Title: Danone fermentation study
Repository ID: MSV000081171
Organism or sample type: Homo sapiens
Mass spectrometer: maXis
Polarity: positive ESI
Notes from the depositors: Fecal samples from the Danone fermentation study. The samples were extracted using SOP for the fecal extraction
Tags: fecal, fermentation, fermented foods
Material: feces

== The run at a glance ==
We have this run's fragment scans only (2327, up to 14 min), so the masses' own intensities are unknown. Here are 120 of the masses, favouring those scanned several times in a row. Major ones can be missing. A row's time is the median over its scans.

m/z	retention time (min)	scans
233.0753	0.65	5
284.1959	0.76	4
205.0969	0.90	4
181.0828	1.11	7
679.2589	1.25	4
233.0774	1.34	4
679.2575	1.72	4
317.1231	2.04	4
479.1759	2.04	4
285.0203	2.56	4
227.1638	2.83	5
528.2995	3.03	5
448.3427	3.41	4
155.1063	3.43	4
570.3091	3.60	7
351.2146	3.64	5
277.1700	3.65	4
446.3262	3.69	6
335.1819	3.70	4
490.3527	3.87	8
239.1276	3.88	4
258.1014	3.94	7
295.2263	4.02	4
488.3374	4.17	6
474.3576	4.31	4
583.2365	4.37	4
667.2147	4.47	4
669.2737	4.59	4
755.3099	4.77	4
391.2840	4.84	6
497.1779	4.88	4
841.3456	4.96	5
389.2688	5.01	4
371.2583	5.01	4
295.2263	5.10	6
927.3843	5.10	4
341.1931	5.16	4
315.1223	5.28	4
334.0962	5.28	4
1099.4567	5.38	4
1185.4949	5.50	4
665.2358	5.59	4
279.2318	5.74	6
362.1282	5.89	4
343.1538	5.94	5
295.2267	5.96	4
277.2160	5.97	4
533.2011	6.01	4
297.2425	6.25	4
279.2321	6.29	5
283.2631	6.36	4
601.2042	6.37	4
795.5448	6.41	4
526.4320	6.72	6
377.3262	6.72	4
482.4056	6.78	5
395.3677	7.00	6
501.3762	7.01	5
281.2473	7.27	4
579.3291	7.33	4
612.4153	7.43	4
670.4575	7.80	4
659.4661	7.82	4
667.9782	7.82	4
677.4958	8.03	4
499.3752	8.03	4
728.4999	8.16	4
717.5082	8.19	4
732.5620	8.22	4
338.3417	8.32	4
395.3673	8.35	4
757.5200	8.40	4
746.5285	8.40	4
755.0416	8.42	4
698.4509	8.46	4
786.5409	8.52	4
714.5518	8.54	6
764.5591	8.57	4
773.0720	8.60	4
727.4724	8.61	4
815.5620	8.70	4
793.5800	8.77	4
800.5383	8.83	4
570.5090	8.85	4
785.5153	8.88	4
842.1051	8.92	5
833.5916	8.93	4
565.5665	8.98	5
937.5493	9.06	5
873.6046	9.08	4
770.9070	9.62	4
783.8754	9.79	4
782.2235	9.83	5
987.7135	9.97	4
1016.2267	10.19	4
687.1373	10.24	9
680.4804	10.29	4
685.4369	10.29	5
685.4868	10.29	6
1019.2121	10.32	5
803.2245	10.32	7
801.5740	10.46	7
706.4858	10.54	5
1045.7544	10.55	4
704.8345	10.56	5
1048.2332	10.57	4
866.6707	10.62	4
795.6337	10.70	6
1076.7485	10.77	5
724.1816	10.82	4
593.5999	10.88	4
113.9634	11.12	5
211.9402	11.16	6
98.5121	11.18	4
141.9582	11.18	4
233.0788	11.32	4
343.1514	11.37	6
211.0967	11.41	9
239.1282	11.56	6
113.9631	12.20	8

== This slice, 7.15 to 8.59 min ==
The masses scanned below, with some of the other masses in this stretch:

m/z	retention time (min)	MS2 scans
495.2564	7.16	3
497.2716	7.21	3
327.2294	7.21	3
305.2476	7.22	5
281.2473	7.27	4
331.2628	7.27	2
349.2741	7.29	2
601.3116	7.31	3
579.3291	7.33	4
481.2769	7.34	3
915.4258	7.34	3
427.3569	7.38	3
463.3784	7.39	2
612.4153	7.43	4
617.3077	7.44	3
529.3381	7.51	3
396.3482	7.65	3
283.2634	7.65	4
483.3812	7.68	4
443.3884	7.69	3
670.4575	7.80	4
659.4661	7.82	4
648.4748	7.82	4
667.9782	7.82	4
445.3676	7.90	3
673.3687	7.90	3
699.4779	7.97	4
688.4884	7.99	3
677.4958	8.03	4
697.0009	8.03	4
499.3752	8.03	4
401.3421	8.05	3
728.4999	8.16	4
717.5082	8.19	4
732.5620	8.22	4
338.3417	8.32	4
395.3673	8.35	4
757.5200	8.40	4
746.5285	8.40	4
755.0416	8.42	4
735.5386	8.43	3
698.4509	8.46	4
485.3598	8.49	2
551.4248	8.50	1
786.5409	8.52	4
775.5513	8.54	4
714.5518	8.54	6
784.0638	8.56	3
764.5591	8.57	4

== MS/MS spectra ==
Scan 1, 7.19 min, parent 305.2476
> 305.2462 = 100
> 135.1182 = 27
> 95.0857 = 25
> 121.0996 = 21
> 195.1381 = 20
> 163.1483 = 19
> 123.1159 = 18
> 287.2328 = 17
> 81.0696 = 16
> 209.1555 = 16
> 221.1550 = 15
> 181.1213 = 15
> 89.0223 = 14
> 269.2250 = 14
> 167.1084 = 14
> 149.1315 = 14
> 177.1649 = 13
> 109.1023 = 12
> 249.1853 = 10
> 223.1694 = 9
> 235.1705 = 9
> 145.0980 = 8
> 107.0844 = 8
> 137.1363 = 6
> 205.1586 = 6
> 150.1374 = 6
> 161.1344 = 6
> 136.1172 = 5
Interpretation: Composition C20H33O2+; not identified further.

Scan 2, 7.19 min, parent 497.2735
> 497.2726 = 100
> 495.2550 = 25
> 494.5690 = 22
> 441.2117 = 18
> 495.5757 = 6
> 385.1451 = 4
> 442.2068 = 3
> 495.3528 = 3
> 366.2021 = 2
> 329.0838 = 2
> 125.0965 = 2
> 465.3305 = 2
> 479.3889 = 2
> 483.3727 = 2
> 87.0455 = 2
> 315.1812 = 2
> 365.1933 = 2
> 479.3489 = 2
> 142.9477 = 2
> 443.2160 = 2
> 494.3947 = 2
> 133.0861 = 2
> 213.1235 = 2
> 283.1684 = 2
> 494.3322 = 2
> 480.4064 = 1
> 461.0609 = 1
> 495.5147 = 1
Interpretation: Mass differences fit C4H8 to 441.2117. Small ions: 133.0861 C6H13O3+, 125.0965 C8H13O+. No formula scored well. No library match.

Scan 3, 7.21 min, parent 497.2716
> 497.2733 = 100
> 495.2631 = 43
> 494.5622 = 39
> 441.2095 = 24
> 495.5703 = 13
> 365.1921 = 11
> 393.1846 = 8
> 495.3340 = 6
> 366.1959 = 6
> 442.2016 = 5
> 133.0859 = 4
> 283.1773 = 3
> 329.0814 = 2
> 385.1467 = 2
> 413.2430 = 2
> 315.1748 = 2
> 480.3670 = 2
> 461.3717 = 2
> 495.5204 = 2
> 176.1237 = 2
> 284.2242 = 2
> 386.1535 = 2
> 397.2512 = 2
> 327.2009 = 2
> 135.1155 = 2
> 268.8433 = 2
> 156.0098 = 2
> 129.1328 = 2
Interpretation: Mass differences fit C4H8 to 441.2095. Small ions: 133.0859 C6H13O3+. No formula scored well. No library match.

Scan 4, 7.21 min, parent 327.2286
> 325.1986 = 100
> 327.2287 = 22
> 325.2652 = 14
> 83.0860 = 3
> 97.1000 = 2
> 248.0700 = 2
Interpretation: Composition C20H32NaO2+; not identified further. Another ion of the same compound would help confirm this. Much of the strong signal is not assigned to this ion.

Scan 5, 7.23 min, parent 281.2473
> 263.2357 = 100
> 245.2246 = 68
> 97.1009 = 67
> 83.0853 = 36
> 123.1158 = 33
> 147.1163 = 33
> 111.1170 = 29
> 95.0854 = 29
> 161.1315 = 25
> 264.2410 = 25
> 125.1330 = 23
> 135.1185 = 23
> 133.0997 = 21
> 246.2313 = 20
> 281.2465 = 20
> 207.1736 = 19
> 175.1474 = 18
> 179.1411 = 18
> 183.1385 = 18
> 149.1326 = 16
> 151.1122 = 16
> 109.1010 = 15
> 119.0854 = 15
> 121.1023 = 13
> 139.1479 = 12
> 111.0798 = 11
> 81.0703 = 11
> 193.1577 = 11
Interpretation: Composition C18H33O2+; not identified further. (p = 1.00). Likely class: Fatty Acyls.
Annotated peaks:
- 281.2465 = C18H33O2+ (precursor)
- 263.2357 = C18H31O+ loss of H2O
- 207.1736 = C14H23O+ loss of C4H10O
- 193.1577 = C13H21O+ loss of C5H12O
- 183.1385 = C11H19O2+ loss of C7H14
- 151.1122 = C10H15O+
- 149.1326 = C11H17+
- 147.1163 = C11H15+
- 139.1479 = C10H19+
- 125.1330 = C9H17+
- 123.1158 = C9H15+
- 119.0854 = C9H11+
- 111.1170 = C8H15+
- 111.0798 = C7H11O+
- 109.1010 = C8H13+
- 97.1009 = C7H13+
- 95.0854 = C7H11+
- 83.0853 = C6H11+
- 81.0703 = C6H9+

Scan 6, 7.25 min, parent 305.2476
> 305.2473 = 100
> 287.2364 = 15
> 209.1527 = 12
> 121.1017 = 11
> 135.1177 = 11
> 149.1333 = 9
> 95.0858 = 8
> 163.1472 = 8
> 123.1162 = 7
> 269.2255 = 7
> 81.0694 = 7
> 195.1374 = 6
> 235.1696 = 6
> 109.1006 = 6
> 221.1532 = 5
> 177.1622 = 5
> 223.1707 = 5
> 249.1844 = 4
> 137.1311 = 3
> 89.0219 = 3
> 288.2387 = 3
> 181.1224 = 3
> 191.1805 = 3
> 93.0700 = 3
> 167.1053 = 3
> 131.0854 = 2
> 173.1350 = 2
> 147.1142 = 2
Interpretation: Composition C20H33O2+; not identified further. (p = 1.00).
Annotated peaks:
- 305.2473 = C20H33O2+ (precursor)
- 287.2364 = C20H31O+ loss of H2O
- 269.2255 = C20H29+ loss of 2 H2O
- 249.1844 = C16H25O2+ loss of C4H8
- 235.1696 = C15H23O2+ loss of C5H10
- 221.1532 = C14H21O2+ loss of C6H12
- 209.1527 = C13H21O2+ loss of C7H12
- 195.1374 = C12H19O2+
- 181.1224 = C11H17O2+
- 163.1472 = C12H19+
- 149.1333 = C11H17+
- 131.0854 = C10H11+
- 123.1162 = C9H15+
- 121.1017 = C9H13+
- 109.1006 = C8H13+
- 95.0858 = C7H11+
- 93.0700 = C7H9+
- 81.0694 = C6H9+

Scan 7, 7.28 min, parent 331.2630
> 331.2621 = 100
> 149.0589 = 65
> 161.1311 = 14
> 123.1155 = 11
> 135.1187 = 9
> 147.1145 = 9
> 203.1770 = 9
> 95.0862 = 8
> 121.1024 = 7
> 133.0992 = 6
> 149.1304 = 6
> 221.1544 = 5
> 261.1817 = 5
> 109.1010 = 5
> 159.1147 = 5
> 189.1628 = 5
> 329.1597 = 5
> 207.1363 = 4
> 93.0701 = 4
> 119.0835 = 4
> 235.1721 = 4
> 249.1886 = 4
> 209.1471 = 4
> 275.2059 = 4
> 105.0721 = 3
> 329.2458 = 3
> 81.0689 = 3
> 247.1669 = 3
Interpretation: Composition C22H35O2+; not identified further. (p = 1.00).
Annotated peaks:
- 331.2621 = C22H35O2+ (precursor)
- 221.1544 = C14H21O2+
- 189.1628 = C14H21+
- 149.0589 = C9H9O2+
- 109.1010 = C8H13+
- 95.0862 = C7H11+
- 93.0701 = C7H9+
- 81.0689 = C6H9+

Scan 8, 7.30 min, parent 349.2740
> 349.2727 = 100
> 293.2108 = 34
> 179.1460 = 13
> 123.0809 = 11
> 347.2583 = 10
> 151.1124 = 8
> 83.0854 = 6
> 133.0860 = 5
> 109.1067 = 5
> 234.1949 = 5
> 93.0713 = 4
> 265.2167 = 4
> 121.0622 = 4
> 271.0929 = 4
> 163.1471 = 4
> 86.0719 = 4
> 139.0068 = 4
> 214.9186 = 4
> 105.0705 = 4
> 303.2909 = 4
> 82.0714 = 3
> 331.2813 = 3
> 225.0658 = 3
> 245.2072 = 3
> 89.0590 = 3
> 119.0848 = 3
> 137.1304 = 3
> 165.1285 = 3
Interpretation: Composition C22H37O3+; not identified further. (p = 0.97).
Annotated peaks:
- 349.2727 = C22H37O3+ (precursor)
- 293.2108 = C18H29O3+ loss of C4H8
- 265.2167 = C17H29O2+ loss of C5H8O
- 163.1471 = C12H19+
- 151.1124 = C10H15O+
- 123.0809 = C8H11O+
- 119.0848 = C9H11+
- 105.0705 = C8H9+
- 83.0854 = C6H11+
Candidates for C22H36O3 [M+H]+, with the chance of each:
- tert-butyl 2-(dicyclohexylmethylidene)-3-oxopentanoate, CCC(=O)C(C(=O)OC(C)(C)C)=C(C1CCCCC1)C1CCCCC1: 5%
- CCCC=Cc1oc(CCCCCCCCCCC(=O)O)c(C)c1C: 4%
- 12,15-Epoxy-13,14-dimethyleicosa-10,12,14-trienoic acid, CCCCCc1oc(C=CCCCCCCCCC(=O)O)c(C)c1C: 4%
- other: 87%

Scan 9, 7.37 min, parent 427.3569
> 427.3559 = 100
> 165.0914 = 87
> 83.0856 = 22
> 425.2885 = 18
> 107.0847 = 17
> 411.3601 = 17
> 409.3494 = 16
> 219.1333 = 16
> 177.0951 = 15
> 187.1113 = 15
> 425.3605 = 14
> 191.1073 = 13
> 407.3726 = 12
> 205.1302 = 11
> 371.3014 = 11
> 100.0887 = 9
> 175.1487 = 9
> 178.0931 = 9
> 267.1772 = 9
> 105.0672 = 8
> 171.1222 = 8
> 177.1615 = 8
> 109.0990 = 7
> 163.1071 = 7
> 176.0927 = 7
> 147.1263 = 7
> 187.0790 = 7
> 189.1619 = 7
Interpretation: Composition C29H47O2+; not identified further. (p = 0.92).
Annotated peaks:
- 427.3559 = C29H47O2+ (precursor)
- 191.1073 = C12H15O2+
- 187.1113 = C13H15O+
- 175.1487 = C13H19+
- 165.0914 = C10H13O2+
- 107.0847 = C8H11+
- 83.0856 = C6H11+
Candidates for C29H46O2 [M+H]+, with the chance of each:
- CC(C)=CCCC(C)=CCCC(C)CCCC1(C)CCc2c(C)c(O)c(C)c(C)c2O1: 19%
- Cc1c(C)c2c(c(C)c1O)CCC(C)(CCCC(C)CC=CC(C)C=CCC(C)C)O2: 4%
- other: 77%

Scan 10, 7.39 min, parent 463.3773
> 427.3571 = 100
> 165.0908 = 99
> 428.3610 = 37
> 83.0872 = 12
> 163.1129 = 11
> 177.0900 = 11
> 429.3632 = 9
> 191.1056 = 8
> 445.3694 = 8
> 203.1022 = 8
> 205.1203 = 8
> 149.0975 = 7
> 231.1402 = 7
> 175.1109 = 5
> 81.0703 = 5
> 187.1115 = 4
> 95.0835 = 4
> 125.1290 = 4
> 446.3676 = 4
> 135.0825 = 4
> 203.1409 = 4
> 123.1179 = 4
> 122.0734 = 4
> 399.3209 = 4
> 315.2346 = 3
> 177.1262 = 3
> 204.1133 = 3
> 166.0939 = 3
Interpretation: [M+H]+ of C29H50O4; a weak lead is Cc1c(C)c2c(c(C)c1O)CCC(C)(CCCC(C)CCCC(C)(O)CCCC(C)(C)O)O2 or something close to it. (p = 0.51). Likely class: Prenol lipids.
Annotated peaks:
- 445.3694 = C29H49O3+ loss of H2O
- 427.3571 = C29H47O2+ loss of 2 H2O
- 191.1056 = C12H15O2+
- 187.1115 = C13H15O+
- 177.0900 = C11H13O2+
- 175.1109 = C12H15O+
- 165.0908 = C10H13O2+
- 81.0703 = C6H9+
Candidates for C29H50O4 [M+H]+, with the chance of each:
- Cc1c(C)c2c(c(C)c1O)CCC(C)(CCCC(C)CCCC(C)(O)CCCC(C)(C)O)O2: 37%
- CC1=C(C)C(=O)C(CCC(C)(O)CCCC(C)CCCC(C)CCCC(C)(C)O)=C(C)C1=O: 10%
- Cc1c(C)c2c(c(C)c1O)CCC(C)(CCCC(C)CC(O)CC(C)CCCC(C)(C)O)O2: 9%
- Cc1c(C)c2c(c(C)c1O)CC(O)C(C)(CCCC(C)CCCC(C)CCCC(C)CO)O2 (in silico): 4%
- other: 40%

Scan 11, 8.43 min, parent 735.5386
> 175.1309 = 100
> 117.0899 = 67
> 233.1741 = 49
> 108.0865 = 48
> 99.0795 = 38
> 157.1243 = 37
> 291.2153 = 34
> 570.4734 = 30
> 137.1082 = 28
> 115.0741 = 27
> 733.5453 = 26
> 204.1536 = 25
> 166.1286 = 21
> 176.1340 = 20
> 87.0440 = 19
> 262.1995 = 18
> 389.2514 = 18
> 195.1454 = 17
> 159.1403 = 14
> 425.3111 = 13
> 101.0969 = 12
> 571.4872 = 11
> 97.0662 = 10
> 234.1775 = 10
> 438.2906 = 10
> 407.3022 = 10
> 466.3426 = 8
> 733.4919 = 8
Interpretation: Small ions: 87.0440 C4H7O2+. No formula scored well. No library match.

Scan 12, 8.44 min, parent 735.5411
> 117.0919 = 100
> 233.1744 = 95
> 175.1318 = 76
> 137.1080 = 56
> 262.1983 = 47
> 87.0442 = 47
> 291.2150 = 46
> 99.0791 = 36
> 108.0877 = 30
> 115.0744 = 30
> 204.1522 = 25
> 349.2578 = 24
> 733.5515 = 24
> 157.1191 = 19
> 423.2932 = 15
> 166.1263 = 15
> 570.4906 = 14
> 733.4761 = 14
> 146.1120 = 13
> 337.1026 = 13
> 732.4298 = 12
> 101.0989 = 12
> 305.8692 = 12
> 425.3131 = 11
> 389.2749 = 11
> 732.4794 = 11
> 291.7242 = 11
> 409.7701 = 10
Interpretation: Small ions: 137.1080 C8H13N2+, 87.0442 C4H7O2+. No formula scored well. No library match.

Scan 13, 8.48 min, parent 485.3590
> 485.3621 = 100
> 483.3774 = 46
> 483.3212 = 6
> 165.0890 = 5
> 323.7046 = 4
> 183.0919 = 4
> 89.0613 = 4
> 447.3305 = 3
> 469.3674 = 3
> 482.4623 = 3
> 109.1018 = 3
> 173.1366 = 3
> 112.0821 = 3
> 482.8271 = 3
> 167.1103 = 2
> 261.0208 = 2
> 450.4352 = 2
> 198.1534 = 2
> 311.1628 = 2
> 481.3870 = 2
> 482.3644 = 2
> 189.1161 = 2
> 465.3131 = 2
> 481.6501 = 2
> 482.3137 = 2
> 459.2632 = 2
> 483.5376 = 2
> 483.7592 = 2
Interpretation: Best ion formula, uncertain: C29H50NaO4+. Another ion of the same compound would help confirm this.

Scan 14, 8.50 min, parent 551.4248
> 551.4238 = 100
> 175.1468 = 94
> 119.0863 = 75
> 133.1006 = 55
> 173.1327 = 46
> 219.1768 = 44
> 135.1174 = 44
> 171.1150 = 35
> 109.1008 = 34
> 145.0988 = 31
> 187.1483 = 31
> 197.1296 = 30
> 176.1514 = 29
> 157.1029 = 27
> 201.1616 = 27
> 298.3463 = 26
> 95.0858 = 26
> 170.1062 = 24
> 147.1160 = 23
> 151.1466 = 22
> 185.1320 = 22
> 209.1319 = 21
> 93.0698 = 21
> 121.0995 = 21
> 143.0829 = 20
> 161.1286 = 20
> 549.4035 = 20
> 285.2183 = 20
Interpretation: Composition C40H55O+; not identified further.

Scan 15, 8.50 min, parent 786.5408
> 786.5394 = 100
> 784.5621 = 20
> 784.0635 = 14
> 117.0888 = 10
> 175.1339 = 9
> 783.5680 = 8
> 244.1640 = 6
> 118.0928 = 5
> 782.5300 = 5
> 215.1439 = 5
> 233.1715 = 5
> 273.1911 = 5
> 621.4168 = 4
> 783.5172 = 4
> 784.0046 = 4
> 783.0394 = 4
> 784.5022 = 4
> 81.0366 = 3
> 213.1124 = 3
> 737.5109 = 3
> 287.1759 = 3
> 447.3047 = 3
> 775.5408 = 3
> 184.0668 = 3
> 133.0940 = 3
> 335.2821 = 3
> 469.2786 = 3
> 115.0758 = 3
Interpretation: Best ion formula, uncertain: C46H77NO7P+. This scan alone may not settle the call.

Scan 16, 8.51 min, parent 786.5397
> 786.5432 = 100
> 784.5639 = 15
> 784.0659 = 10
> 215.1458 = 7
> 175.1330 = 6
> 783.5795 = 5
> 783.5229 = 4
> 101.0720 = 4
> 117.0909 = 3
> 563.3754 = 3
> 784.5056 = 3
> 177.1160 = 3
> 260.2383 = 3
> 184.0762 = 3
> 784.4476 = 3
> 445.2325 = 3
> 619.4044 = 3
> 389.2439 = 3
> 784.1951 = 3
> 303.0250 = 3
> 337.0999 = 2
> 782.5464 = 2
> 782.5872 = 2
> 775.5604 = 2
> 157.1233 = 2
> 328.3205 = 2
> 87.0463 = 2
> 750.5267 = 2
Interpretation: Best ion formula, uncertain: C46H77NO7P+. This scan alone may not settle the call.

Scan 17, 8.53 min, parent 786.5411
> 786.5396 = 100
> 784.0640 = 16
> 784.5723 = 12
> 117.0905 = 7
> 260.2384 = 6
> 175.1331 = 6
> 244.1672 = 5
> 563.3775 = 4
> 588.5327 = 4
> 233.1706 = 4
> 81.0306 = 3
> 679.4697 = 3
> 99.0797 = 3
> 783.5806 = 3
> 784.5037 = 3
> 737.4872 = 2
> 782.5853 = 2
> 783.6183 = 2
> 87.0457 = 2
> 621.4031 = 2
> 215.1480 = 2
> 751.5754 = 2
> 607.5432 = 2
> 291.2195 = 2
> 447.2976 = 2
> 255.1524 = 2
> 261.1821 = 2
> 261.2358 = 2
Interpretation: Best ion formula, uncertain: C46H77NO7P+. This scan alone may not settle the call.

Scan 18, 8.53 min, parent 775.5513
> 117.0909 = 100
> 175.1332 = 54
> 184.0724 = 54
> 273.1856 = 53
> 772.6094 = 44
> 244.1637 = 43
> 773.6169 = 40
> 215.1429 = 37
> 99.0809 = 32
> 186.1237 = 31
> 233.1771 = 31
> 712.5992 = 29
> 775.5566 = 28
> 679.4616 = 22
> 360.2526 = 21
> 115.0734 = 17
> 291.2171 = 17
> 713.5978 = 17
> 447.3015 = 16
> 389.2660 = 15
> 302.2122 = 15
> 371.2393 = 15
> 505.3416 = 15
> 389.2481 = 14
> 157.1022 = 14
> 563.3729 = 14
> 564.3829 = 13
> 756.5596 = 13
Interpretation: Small ions: 117.0909 C6H13O2+, 99.0809 C6H11O+. No formula scored well. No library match.

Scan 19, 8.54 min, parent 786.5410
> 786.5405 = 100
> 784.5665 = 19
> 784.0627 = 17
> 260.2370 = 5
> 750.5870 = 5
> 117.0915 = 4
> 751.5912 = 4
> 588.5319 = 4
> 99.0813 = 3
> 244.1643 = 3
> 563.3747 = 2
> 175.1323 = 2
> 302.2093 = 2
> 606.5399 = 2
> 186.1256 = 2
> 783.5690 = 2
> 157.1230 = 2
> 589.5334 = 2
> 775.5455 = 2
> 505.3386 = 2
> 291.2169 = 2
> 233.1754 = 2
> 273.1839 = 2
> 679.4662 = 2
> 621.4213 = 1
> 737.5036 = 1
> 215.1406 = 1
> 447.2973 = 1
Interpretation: Best ion formula, uncertain: C46H77NO7P+. This scan alone may not settle the call.

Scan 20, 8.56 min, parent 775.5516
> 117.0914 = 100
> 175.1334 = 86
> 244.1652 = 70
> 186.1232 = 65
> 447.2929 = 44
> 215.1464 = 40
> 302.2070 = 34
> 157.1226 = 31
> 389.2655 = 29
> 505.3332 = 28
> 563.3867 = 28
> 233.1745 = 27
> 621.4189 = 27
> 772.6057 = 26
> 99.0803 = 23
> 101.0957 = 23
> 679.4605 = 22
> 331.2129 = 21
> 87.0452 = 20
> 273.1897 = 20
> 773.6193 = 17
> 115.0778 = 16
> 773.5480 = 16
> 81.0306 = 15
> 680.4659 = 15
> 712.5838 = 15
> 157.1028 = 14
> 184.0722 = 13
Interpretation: Small ions: 157.1226 C9H17O2+, 117.0914 C6H13O2+. No formula scored well. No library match.

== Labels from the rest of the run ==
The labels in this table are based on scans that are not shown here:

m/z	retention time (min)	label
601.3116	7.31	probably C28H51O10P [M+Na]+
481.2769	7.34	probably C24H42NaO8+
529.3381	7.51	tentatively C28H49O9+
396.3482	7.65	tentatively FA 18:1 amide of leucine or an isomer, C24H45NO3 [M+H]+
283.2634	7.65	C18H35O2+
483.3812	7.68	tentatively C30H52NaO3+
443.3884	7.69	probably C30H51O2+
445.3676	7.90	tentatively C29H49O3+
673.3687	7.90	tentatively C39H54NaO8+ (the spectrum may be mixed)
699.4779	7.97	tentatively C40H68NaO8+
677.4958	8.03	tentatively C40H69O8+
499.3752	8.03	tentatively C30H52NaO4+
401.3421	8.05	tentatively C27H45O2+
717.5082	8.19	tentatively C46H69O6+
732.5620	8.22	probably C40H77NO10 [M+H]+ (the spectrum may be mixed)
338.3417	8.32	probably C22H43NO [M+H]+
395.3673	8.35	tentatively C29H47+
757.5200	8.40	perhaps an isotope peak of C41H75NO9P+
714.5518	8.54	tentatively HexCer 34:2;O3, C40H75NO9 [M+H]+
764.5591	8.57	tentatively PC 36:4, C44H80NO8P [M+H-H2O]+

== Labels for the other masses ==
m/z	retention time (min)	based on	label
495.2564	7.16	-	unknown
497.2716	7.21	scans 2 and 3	unknown
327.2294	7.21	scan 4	probably C20H32NaO2+ (the spectrum may be mixed)
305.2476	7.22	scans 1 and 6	probably C20H33O2+
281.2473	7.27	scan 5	C18H33O2+
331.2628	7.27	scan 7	C22H35O2+
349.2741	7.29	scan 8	C22H37O3+
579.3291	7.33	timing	probably [M+H]+ of the molecule that gives 601.3116 (C28H51O10P)
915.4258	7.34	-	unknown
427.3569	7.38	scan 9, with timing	probably [M+H-2H2O]+ of the molecule that gives 463.3784 (C29H50O4)
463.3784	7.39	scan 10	tentatively Cc1c(C)c2c(c(C)c1O)CCC(C)(CCCC(C)CCCC(C)(O)CCCC(C)(C)O)O2 or an isomer, C29H50O4 [M+H]+
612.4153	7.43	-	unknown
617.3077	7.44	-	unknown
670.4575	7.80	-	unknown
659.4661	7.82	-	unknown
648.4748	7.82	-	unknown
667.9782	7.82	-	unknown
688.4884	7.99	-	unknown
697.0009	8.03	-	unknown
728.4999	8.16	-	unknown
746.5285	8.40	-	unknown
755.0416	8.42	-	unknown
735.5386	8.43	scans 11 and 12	unknown
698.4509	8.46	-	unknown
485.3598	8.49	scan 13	tentatively C29H50NaO4+
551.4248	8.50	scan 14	probably C40H55O+
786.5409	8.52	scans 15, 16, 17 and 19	tentatively C46H77NO7P+
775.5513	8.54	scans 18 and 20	unknown
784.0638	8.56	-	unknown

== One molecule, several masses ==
- At 7.31 min, 2 masses probably come from one molecule, C28H51O10P: 601.3116 [M+Na]+ and 579.3291 [M+H]+.
- At 7.39 min, 2 masses probably come from one molecule, tentatively Cc1c(C)c2c(c(C)c1O)CCC(C)(CCCC(C)CCCC(C)(O)CCCC(C)(C)O)O2 or an isomer (C29H50O4): 463.3784 [M+H]+ and 427.3569 [M+H-2H2O]+.